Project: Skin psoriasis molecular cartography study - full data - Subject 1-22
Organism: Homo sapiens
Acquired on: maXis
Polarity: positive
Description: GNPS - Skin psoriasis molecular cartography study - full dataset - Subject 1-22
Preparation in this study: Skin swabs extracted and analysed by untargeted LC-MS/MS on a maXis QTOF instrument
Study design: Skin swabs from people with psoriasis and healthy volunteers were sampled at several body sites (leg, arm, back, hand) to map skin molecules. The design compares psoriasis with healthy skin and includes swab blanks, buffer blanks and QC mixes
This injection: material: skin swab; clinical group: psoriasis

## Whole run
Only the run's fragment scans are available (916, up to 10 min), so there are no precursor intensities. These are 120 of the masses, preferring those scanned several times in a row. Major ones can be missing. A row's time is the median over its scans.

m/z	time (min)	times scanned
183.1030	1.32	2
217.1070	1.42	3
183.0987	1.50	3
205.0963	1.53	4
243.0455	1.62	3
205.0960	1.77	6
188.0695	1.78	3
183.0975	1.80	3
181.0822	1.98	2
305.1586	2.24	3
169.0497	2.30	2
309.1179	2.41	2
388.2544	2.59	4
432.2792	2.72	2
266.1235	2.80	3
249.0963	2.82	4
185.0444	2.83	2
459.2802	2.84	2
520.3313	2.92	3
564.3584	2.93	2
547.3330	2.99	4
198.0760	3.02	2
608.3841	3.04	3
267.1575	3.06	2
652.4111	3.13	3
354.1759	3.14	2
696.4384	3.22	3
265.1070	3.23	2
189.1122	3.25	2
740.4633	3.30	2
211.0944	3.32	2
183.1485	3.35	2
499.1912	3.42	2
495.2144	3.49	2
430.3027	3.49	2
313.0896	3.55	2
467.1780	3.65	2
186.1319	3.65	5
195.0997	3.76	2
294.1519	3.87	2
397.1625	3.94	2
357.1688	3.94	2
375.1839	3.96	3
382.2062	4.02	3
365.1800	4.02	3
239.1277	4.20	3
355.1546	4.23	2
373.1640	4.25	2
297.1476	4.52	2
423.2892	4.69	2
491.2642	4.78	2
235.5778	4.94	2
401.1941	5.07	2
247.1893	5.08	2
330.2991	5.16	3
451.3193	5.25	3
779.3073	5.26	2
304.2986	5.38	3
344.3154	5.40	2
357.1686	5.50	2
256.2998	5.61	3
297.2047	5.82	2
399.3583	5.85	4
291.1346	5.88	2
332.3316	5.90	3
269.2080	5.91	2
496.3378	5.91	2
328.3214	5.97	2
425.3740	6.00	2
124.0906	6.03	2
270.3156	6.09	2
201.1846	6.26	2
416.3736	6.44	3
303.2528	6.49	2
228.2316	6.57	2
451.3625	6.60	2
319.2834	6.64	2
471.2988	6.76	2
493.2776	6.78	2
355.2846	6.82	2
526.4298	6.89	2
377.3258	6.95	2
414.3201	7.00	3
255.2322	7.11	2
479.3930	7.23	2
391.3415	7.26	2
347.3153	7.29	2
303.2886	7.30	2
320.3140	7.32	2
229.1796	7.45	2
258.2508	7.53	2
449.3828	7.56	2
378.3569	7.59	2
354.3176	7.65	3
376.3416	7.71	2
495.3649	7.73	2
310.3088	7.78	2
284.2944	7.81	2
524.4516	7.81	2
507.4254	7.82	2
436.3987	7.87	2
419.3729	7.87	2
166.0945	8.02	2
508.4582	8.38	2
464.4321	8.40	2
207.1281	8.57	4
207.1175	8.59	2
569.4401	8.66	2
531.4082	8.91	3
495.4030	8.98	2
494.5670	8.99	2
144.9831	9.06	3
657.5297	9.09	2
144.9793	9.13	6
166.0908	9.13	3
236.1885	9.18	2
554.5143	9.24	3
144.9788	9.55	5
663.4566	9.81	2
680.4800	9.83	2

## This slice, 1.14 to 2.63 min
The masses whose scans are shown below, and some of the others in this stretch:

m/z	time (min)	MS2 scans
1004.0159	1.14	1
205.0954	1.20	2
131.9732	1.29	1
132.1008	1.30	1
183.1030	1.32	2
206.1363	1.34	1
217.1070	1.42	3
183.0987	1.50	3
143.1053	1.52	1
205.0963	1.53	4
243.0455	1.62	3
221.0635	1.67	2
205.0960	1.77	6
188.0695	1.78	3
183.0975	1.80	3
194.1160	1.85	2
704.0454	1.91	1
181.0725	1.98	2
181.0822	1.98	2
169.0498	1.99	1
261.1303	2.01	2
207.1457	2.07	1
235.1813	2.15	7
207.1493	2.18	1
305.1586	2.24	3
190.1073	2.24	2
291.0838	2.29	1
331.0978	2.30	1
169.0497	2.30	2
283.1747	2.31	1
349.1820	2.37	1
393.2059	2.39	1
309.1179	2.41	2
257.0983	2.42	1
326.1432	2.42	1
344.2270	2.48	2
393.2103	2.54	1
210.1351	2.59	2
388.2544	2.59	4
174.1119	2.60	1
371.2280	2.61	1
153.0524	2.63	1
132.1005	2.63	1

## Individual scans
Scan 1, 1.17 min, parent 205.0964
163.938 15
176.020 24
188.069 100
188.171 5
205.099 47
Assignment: Composition C11H13N2O2+; not identified further. This scan alone may not settle the call.

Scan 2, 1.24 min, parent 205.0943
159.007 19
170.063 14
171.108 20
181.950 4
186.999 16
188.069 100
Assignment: Tentative formulas, best first: C9H12F3N2+, score 0.29. Precursor loses H2S to 171.108.

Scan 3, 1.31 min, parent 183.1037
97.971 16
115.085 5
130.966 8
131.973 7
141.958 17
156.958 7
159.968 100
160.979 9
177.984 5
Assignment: Likely inorganic or metal-containing ion.

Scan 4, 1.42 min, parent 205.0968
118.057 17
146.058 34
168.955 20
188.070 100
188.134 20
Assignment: Tentatively Tryptophan, NC(Cc1c[nH]c2ccccc12)C(=O)O or a related isomer (C11H12N2O2, [M+H]+).
Fragment ions: 188.070 = C11H10NO2+
Possible structures for C11H12N2O2 [M+H]+ (probability): Tryptophan, NC(Cc1c[nH]c2ccccc12)C(=O)O: 0.48; not listed: 0.52

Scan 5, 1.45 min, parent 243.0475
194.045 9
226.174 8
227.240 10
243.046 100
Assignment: Composition C8H12NaO7+; not identified further. Another ion of the same compound would help confirm this.

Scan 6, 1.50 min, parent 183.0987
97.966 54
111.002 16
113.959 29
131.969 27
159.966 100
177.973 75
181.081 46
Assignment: Likely inorganic or metal-containing ion.

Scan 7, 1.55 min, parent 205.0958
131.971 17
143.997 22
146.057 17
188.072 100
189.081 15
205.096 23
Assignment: Ion C11H13N2O2+, likely [M+H]+ of C11H12N2O2; structure open.
Fragment ions: 188.072 = C11H10NO2+; 205.096 = C11H13N2O2+ (precursor)
Possible structures for C11H12N2O2 [M+H]+ (probability): Tryptophan, NC(Cc1c[nH]c2ccccc12)C(=O)O: 0.36; not listed: 0.64

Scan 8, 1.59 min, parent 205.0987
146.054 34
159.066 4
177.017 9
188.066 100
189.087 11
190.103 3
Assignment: Composition C11H13N2O2+; not identified further. This scan alone may not settle the call. Some main peaks are unassigned, so the spectrum may be mixed.

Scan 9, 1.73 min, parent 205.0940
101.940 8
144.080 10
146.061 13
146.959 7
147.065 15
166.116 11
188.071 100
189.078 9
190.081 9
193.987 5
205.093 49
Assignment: Best ion formula, uncertain: C9H14N2NaO2+. Another ion of the same compound would help confirm this.

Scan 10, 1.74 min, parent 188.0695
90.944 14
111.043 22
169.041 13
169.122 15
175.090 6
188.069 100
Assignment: Best ion formula, uncertain: C9H11NNaO2+. This scan alone may not settle the call.

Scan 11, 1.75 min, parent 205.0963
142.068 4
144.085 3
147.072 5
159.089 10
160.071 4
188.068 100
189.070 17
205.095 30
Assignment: Composition C11H13N2O2+; not identified further. This scan alone may not settle the call.

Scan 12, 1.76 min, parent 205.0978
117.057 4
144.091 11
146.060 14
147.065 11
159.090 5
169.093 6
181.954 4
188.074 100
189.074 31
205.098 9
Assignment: Composition C11H13N2O2+; not identified further. This scan alone may not settle the call.

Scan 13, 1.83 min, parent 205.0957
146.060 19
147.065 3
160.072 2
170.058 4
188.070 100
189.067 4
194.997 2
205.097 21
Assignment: [M+H]+ of C11H12N2O2, probably Tryptophan, NC(Cc1c[nH]c2ccccc12)C(=O)O.
Fragment ions: 146.060 = C9H8NO+; 188.070 = C11H10NO2+; 189.067 = C10H9N2O2+; 205.097 = C11H13N2O2+ (precursor)
Possible structures for C11H12N2O2 [M+H]+ (probability): Tryptophan, NC(Cc1c[nH]c2ccccc12)C(=O)O: 0.81; not listed: 0.19

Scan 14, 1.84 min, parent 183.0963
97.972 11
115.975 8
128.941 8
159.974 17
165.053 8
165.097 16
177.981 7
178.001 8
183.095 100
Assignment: Likely inorganic or metal-containing ion. This scan alone may not settle the call.

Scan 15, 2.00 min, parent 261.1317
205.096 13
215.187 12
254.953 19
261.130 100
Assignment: Best ion formula, uncertain: C11H18N4NaO2+.

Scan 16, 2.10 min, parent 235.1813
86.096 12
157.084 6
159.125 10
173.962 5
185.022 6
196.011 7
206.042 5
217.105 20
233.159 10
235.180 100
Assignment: Best ion formula, uncertain: C14H23N2O+. This scan alone may not settle the call.

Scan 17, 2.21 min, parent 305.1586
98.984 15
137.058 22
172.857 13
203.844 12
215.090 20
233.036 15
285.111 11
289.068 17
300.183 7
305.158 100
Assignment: Best ion formula, uncertain: C12H26NaO7+. Another ion of the same compound would help confirm this.

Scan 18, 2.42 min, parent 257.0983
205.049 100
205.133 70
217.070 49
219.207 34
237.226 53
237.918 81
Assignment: Best ion formula, uncertain: C10H18NaO6+. Another ion of the same compound would help confirm this.

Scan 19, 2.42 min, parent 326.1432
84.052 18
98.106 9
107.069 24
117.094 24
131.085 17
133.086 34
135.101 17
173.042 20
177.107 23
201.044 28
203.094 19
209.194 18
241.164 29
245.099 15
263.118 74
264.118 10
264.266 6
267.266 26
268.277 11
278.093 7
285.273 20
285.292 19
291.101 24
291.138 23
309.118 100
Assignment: Precursor loses NH3 to 309.118. By mass alone: 135.101 C6H15O3+, 131.085 C10H11+, 107.069 C4H11O3+.

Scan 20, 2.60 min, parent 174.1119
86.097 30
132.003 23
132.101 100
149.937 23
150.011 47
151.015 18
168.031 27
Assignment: Ion C8H16NO3+, likely [M+H]+ of C8H15NO3; structure open.

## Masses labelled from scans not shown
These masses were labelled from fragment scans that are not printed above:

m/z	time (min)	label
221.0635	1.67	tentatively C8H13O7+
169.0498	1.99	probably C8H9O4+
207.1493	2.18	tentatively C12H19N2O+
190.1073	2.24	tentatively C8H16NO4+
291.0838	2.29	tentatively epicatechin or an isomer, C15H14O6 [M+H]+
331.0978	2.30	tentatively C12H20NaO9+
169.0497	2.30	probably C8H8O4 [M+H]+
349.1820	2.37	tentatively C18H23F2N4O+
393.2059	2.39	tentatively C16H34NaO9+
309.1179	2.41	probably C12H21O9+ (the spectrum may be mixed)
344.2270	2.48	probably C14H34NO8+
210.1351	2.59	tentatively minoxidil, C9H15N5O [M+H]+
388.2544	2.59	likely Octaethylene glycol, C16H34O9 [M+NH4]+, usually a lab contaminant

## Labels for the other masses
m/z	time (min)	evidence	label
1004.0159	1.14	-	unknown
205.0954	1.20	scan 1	probably C11H13N2O2+
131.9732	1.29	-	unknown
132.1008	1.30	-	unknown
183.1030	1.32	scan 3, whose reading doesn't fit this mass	unknown
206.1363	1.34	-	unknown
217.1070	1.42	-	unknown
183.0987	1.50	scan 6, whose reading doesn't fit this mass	unknown
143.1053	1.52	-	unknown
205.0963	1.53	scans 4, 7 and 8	tentatively Tryptophan or an isomer, C11H12N2O2 [M+H]+
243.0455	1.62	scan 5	probably C8H12NaO7+
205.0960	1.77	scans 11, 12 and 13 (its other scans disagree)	likely Tryptophan, C11H12N2O2 [M+H]+
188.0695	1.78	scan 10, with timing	tentatively C9H11NNaO2+, though it may just be [M+H-NH3]+ of the molecule that gives 205.0960 (likely Tryptophan)
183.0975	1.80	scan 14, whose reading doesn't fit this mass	unknown
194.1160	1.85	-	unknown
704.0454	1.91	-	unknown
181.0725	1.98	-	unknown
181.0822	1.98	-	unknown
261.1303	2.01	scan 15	tentatively C11H18N4NaO2+
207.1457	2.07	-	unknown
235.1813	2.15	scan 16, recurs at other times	tentatively C14H23N2O+ (perhaps background, or a peak's tail)
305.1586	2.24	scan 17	tentatively C12H26NaO7+
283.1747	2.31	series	probably a PEG-type polymer or detergent, one of a series with steps of C2H4O
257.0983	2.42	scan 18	tentatively C10H18NaO6+
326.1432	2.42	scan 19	unknown
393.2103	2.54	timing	probably [M+Na]+ of the molecule that gives 388.2544 (likely Octaethylene glycol), usually a lab contaminant
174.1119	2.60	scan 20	probably C8H15NO3 [M+H]+
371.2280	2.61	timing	probably [M+H]+ of the molecule that gives 388.2544 (likely Octaethylene glycol), usually a lab contaminant
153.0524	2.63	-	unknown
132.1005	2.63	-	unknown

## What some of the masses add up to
- At 2.59 min, 3 masses probably come from one molecule, likely Octaethylene glycol (C16H34O9), usually a lab contaminant: 388.2544 [M+NH4]+, 371.2280 [M+H]+ and 393.2103 [M+Na]+.